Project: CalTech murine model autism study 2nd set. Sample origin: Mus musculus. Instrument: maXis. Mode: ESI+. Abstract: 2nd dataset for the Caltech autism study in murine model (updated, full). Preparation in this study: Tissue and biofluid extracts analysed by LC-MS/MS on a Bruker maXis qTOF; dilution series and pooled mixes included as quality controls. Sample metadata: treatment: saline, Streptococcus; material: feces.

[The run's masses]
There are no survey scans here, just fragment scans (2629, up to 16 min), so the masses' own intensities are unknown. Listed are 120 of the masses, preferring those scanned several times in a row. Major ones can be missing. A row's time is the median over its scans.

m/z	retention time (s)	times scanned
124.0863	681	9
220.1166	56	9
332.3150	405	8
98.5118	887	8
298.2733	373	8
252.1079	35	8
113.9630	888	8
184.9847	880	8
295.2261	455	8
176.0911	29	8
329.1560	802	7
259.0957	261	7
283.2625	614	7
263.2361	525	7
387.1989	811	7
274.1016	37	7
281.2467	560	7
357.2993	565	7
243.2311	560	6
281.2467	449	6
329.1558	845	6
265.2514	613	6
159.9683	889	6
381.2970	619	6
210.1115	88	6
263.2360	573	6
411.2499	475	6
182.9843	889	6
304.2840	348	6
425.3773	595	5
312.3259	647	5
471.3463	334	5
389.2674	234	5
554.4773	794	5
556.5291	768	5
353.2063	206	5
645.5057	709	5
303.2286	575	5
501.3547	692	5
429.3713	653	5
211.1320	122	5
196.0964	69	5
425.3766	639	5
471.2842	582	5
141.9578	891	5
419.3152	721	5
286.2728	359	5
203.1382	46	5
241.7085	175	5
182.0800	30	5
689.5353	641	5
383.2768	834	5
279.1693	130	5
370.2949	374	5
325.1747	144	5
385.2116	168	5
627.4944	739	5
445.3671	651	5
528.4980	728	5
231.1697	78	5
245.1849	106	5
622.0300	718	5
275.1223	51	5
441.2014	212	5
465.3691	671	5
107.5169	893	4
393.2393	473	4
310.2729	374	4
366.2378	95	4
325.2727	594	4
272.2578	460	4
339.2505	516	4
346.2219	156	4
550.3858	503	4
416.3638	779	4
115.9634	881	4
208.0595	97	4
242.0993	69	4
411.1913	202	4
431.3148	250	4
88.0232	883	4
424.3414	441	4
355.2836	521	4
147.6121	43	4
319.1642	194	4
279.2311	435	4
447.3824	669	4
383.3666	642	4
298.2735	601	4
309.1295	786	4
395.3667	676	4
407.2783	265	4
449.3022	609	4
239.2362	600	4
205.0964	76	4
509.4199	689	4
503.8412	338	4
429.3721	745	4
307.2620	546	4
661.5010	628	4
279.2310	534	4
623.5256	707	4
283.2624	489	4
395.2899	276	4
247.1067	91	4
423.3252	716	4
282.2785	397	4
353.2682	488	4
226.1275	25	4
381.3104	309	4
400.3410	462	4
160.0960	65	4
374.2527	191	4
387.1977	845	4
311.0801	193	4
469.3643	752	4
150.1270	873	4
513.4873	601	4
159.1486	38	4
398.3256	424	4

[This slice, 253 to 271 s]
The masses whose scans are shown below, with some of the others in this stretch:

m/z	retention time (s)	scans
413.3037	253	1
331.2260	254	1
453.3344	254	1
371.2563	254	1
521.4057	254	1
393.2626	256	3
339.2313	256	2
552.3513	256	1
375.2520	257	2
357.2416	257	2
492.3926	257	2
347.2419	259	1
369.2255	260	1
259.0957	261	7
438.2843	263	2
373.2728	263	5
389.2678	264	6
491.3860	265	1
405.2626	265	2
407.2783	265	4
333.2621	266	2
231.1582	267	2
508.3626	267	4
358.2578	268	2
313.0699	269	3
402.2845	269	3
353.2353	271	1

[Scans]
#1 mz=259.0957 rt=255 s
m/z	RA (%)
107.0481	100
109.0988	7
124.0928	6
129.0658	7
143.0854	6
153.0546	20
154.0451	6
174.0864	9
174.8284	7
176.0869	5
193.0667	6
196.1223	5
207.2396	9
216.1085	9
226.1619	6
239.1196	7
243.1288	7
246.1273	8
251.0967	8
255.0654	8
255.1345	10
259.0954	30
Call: C15H15O4+; most likely C15H14O4 as [M+H]+. No structure assigned.
Chance of each structure for C15H14O4 [M+H]+: Davidigenin, O=C(CCc1ccc(O)cc1)c1ccc(O)cc1O (29%); methyl 4-[(4-hydroxyphenyl)methoxy]benzoate, COC(=O)c1ccc(OCc2ccc(O)cc2)cc1 (3%); none of these (68%)
Fragment ions: 259.0954 precursor; 153.0546 C8H9O3+ (loss of C7H6O); 143.0854 C11H11+ (loss of C4H4O4); 107.0481 C7H7O+ (loss of C8H8O3)

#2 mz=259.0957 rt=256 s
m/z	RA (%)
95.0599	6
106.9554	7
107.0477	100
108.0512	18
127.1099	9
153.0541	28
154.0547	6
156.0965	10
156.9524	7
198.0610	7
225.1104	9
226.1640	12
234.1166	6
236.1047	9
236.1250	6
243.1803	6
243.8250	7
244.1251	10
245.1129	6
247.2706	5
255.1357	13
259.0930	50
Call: C15H15O4+; most likely C15H14O4 as [M+H]+. No structure assigned.

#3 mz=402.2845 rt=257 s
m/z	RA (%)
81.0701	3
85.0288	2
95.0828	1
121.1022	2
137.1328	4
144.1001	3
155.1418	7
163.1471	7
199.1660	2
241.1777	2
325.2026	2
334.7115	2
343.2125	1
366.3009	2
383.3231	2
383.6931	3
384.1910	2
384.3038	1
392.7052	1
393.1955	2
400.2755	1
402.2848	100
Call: Ranked ion formulas (unconfirmed): C21H40NO6+, score 0.21. Fragments with one fitting formula: 163.1471 C12H19+, 85.0288 C4H5O2+, 81.0701 C6H9+.

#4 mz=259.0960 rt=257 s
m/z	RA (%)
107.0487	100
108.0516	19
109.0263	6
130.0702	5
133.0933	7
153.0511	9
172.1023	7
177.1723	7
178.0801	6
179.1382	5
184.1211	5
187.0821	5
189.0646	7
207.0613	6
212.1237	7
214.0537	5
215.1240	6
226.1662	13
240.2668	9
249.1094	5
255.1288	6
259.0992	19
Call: C15H15O4+; most likely C15H14O4 as [M+H]+. No structure assigned.
Fragment ions: 107.0487 C7H7O+ (loss of C8H8O3)

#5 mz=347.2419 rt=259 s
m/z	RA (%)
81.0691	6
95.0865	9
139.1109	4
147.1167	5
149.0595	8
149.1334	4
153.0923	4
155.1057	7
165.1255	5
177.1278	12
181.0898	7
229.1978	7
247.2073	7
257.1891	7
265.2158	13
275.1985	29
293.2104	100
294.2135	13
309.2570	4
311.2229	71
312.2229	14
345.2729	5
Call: C18H35O6+; most likely C18H34O6 as [M+H]+. No structure assigned. Class: Fatty Acyls. This scan alone may not settle the call.
Chance of each structure for C18H34O6 [M+H]+: Phloionic acid, O=C(O)CCCCCCCC(O)C(O)CCCCCCCC(=O)O (42%); 13-(2,3-dihydroxycyclopentyl)-6,7-dihydroxytridecanoic acid, O=C(O)CCCCC(O)C(O)CCCCCCC1CCC(O)C1O (3%); none of these (55%)
Fragment ions: 293.2104 C18H29O3+ (loss of 3 H2O); 275.1985 C18H27O2+; 265.2158 C17H29O2+; 257.1891 C18H25O+; 155.1057 C9H15O2+ (loss of C9H20O4); 149.0595 C9H9O2+; 147.1167 C11H15+; 139.1109 C9H15O+; 81.0691 C6H9+

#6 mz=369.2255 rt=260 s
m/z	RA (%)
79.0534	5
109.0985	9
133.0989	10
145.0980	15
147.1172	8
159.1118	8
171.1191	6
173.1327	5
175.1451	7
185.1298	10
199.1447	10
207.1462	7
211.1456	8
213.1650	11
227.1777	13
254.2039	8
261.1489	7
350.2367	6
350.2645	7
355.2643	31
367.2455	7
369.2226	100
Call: Best ion formula, uncertain: C18H34NaO6+. Another ion of the same compound would help confirm this.

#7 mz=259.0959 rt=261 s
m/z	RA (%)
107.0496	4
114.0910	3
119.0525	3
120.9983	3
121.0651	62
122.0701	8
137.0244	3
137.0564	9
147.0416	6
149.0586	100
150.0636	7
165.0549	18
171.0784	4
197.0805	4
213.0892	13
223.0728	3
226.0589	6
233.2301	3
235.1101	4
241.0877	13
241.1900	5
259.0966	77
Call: Tentatively O-Desmethylangolensin, CC(C(=O)c1ccc(O)cc1O)c1ccc(O)cc1 (C15H14O4, [M+H]+). This scan alone may not settle the call.
Chance of each structure for C15H14O4 [M+H]+: O-Desmethylangolensin, CC(C(=O)c1ccc(O)cc1O)c1ccc(O)cc1 (53%); none of these (47%)
Fragment ions: 259.0966 precursor; 213.0892 C14H13O2+ (loss of CH2O2); 165.0549 C9H9O3+ (loss of C6H6O); 149.0586 C9H9O2+ (loss of C6H6O2); 121.0651 C8H9O+ (loss of C7H6O3); 107.0496 C7H7O+ (loss of C8H8O3)

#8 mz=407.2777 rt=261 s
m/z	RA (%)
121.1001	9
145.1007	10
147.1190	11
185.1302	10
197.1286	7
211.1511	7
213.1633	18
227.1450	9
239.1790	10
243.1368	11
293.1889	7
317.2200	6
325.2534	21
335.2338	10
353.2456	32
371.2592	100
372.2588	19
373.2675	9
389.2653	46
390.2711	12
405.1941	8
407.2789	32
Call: Ion formula C24H39O5+; adduct and structure open. This scan alone may not settle the call.

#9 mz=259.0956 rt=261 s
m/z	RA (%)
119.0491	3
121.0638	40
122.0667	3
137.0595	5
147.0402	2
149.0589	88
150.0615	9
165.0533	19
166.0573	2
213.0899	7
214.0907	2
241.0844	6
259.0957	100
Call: Best structure, with high confidence: O-Desmethylangolensin, CC(C(=O)c1ccc(O)cc1O)c1ccc(O)cc1 (C15H14O4, [M+H]+). Class: Stilbenes.
Chance of each structure for C15H14O4 [M+H]+: O-Desmethylangolensin, CC(C(=O)c1ccc(O)cc1O)c1ccc(O)cc1 (96%); none of these (4%)
Fragment ions: 259.0957 precursor; 241.0844 C15H13O3+ (loss of H2O); 213.0899 C14H13O2+ (loss of CH2O2); 165.0533 C9H9O3+ from *C(C)C(=O)c1ccc(O)cc1O; 149.0589 C9H9O2+ from *C(=O)C(C)c1ccc(O)cc1; 137.0595 C8H9O2+ (loss of C7H6O2); 121.0638 C8H9O+ from *C(C)c1ccc(O)cc1

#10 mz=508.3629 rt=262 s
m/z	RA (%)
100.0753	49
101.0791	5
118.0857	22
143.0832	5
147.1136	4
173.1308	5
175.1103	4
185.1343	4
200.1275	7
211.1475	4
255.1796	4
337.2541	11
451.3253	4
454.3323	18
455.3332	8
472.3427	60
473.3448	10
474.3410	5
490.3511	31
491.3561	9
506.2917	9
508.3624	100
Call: C29H50NO6+; most likely C29H49NO6 as [M+H]+. No structure assigned. Class: Steroids and steroid derivatives.
Fragment ions: 508.3624 precursor; 490.3511 C29H48NO5+ (loss of H2O); 472.3427 C29H46NO4+ (loss of 2 H2O); 211.1475 C16H19+; 200.1275 C10H18NO3+; 175.1103 C12H15O+; 118.0857 C5H12NO2+; 100.0753 C5H10NO+

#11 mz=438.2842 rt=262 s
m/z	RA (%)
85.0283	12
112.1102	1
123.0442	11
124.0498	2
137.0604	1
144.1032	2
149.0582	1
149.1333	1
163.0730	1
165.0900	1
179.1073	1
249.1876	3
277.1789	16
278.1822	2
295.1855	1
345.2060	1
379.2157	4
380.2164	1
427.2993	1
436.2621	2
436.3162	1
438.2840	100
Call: Best ion formula, uncertain: C24H40NO6+.
Fragment ions: 438.2840 precursor; 345.2060 C21H29O4+; 277.1789 C17H25O3+ (loss of C7H15NO3); 165.0900 C10H13O2+; 149.0582 C9H9O2+; 123.0442 C7H7O2+; 85.0283 C4H5O2+

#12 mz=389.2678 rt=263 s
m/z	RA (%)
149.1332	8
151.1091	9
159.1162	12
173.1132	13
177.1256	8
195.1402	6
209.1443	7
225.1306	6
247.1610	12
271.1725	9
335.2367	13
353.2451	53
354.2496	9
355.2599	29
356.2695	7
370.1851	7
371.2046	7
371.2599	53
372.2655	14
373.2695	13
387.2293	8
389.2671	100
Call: Ion formula C24H37O4+; adduct and structure open. May be an in-source fragment.

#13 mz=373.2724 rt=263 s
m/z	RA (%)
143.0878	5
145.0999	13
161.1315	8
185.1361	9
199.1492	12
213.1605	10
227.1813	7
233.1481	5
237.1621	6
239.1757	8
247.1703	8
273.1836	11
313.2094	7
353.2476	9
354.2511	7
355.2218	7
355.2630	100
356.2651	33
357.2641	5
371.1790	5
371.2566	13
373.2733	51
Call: Ion formula C24H37O3+; adduct and structure open. Class: Steroids and steroid derivatives.
Fragment ions: 373.2733 precursor; 355.2630 C24H35O2+ (loss of H2O); 273.1836 C18H25O2+ (loss of C6H12O); 161.1315 C12H17+; 145.0999 C11H13+

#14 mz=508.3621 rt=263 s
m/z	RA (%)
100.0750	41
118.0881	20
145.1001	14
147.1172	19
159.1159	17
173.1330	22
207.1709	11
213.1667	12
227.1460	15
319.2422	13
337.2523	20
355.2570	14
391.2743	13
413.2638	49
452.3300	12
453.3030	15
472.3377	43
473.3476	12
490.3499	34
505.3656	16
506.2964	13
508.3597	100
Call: Best ion formula, uncertain: C29H50NO6+.

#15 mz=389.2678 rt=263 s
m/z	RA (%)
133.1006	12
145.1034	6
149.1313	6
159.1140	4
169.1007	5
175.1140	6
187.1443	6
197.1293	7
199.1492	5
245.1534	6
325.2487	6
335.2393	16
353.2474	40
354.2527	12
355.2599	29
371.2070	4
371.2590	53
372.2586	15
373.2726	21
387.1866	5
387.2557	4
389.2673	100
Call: Ion formula C24H37O4+; adduct and structure open. This scan alone may not settle the call.

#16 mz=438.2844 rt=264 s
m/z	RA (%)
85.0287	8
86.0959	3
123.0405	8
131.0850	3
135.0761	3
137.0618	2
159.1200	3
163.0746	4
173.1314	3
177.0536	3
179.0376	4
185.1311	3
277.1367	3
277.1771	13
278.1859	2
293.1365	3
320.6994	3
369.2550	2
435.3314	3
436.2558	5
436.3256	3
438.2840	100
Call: Best ion formula, uncertain: C24H40NO6+. This scan alone may not settle the call.

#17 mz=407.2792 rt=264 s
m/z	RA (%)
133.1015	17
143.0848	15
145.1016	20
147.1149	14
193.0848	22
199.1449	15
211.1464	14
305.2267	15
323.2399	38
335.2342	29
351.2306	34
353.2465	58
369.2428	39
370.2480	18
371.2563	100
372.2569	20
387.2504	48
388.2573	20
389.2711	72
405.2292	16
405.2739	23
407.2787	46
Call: C24H39O5+; most likely C24H38O5 as [M+H]+. No structure assigned. Class: Steroids and steroid derivatives.
Fragment ions: 407.2787 precursor; 388.2573 C24H36O4+•; 371.2563 C24H35O3+ (loss of 2 H2O); 353.2465 C24H33O2+ (loss of 3 H2O); 335.2342 C24H31O+; 305.2267 C23H29+; 211.1464 C16H19+; 193.0848 C11H13O3+; 145.1016 C11H13+; 143.0848 C11H11+; 133.1015 C10H13+

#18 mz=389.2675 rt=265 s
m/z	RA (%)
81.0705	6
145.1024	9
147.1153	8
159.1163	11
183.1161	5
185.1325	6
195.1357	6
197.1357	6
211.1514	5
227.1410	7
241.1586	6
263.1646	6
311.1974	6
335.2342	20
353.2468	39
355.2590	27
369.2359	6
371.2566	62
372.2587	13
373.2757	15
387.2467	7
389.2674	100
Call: Comes out with scan 17, and together they fit one molecule, C24H38O5, as [M+H]+ there and [M+H-H2O]+ here. That would make the ion C24H37O4+.
Chance of each structure for C24H36O4 [M+H]+: 3,12-Diketocholanic acid, CC(CCC(=O)O)C1CCC2C3CCC4CC(=O)CCC4(C)C3CC(=O)C12C (26%); 3beta-Hydroxy-11-oxo-5beta-chol-8-en-24-oic Acid, CC(CCC(=O)O)C1CCC2C3=C(C(=O)CC21C)C1(C)CCC(O)CC1CC3 (4%); 3beta-Hydroxy-7-oxochol-5-en-24-oic Acid, CC(CCC(=O)O)C1CCC2C3C(=O)C=C4CC(O)CCC4(C)C3CCC12C (4%); 3,7-Diketocholanic acid, CC(CCC(=O)O)C1CCC2C3C(=O)CC4CC(=O)CCC4(C)C3CCC12C (3%); none of these (63%)
Fragment ions: 389.2674 precursor; 371.2566 C24H35O3+ (loss of H2O); 353.2468 C24H33O2+ (loss of 2 H2O); 335.2342 C24H31O+ (loss of 3 H2O); 241.1586 C17H21O+ (loss of C7H16O3); 185.1325 C14H17+; 183.1161 C14H15+; 159.1163 C12H15+; 147.1153 C11H15+; 81.0705 C6H9+

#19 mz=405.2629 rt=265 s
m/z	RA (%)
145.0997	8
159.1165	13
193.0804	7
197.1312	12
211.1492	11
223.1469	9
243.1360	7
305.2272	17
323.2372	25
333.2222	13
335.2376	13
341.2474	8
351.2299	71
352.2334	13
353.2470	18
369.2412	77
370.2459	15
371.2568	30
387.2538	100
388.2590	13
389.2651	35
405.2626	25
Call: C24H37O5+; most likely C24H36O5 as [M+H]+. No structure assigned.

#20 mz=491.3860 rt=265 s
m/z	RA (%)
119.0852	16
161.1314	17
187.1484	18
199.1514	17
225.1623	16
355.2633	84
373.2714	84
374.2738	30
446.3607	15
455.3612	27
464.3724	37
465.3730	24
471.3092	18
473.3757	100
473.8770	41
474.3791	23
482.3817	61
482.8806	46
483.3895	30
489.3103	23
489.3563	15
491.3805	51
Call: Mass differences fit H2O to 473.3757. Fragments with one fitting formula: 161.1314 C12H17+, 119.0852 C9H11+.

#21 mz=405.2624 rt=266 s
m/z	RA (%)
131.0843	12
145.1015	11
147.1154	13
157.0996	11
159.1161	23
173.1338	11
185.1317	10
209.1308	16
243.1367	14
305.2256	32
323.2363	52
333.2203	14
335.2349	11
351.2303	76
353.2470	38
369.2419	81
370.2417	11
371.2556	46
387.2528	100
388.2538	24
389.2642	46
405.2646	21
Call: Formula C24H36O5, ion [M+H]+. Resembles 3a-7,12-diketo-cholanic-acid (OC(=O)CCC(C)C1CCC2C3C(=O)CC4CC(O)CCC4(C)C3CC(=O)C12C) but not peak for peak; possibly an isomer. Compound class: Lipids and lipid-like molecules / Steroids and steroid derivatives.
Fragment ions: 405.2646 precursor; 387.2528 C24H35O4+ (loss of H2O); 369.2419 C24H33O3+ (loss of 2 H2O); 351.2303 C24H31O2+ (loss of 3 H2O); 333.2203 C24H29O+; 323.2363 C23H31O+; 305.2256 C23H29+; 243.1367 C16H19O2+ (loss of C8H18O3); 185.1317 C14H17+

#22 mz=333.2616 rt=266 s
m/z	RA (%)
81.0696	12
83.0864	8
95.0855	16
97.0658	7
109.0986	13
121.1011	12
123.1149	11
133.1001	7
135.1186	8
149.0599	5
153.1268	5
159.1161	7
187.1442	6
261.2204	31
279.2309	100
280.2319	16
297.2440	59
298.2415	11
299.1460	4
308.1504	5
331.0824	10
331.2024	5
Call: C18H37O5+; most likely C18H36O5 as [M+H]+. No structure assigned. This scan alone may not settle the call.
Fragment ions: 279.2309 C18H31O2+ (loss of 3 H2O); 261.2204 C18H29O+; 159.1161 C12H15+; 153.1268 C10H17O+; 133.1001 C10H13+; 121.1011 C9H13+; 95.0855 C7H11+; 81.0696 C6H9+

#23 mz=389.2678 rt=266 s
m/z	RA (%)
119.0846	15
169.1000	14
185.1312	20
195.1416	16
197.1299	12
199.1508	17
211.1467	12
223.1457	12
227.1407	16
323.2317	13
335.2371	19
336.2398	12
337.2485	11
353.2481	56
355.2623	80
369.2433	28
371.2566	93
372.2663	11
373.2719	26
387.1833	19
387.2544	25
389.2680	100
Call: Comes out with scan 17, and together they fit one molecule, C24H38O5, as [M+H]+ there and [M+H-H2O]+ here. The ion is then C24H37O4+.

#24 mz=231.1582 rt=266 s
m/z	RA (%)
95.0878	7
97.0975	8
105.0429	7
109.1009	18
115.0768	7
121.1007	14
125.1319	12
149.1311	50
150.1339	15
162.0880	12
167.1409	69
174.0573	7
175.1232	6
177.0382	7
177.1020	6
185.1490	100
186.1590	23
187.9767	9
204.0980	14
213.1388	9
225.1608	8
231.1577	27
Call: C12H23O4+; most likely C12H22O4 as [M+H]+. No structure assigned.

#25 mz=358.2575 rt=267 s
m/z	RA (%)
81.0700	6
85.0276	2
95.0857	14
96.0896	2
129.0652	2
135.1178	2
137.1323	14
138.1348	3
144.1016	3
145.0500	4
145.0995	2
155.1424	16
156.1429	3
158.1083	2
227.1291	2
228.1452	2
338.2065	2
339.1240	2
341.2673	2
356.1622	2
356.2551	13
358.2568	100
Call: Best ion formula, uncertain: C19H36NO5+.
Fragment ions: 358.2568 precursor; 158.1083 C12H14+•; 155.1424 C10H19O+; 144.1016 C7H14NO2+; 137.1323 C10H17+; 95.0857 C7H11+; 85.0276 C4H5O2+; 81.0700 C6H9+

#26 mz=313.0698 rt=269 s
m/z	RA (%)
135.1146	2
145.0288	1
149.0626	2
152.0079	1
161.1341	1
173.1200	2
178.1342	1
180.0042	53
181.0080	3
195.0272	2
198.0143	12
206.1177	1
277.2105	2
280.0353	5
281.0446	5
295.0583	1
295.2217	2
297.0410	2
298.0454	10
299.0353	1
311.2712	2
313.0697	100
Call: C17H13O6+; most likely C17H12O6 as [M+H]+. No structure assigned.
Chance of each structure for C17H12O6 [M+H]+: Betavulgarin, COc1c2c(cc3occ(-c4ccccc4O)c(=O)c13)OCO2 (49%); none of these (51%)
Fragment ions: 313.0697 precursor; 298.0454 C16H10O6+•; 281.0446 C16H9O5+ (loss of CH4O); 198.0143 C8H6O6+•; 195.0272 C9H7O5+ (loss of C8H6O)

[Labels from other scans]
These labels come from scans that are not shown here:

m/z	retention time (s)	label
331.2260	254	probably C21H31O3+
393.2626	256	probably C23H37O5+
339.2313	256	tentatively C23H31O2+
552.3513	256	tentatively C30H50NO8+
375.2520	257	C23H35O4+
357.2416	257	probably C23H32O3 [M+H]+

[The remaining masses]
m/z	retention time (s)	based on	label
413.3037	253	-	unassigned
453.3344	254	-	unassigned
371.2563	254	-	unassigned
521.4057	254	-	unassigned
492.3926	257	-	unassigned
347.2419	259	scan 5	probably C18H34O6 [M+H]+
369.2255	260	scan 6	tentatively C18H34NaO6+
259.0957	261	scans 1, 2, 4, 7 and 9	O-Desmethylangolensin, C15H14O4 [M+H]+
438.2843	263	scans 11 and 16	tentatively C24H40NO6+
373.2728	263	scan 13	C24H37O3+
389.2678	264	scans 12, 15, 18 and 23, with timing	probably [M+H-H2O]+ of the molecule that gives 407.2783 (C24H38O5)
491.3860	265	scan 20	unassigned
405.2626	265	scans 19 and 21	tentatively 3a-7,12-diketo-cholanic-acid or an isomer, C24H36O5 [M+H]+
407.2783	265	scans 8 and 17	probably C24H38O5 [M+H]+
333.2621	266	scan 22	probably C18H36O5 [M+H]+
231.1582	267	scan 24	probably C12H22O4 [M+H]+
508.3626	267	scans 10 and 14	probably C29H49NO6 [M+H]+
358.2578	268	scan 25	tentatively C19H36NO5+
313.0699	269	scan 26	probably C17H12O6 [M+H]+
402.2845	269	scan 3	unassigned
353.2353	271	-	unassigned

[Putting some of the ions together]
- At 265 s, 2 masses probably come from one molecule, C24H38O5: 407.2783 [M+H]+ and 389.2678 [M+H-H2O]+.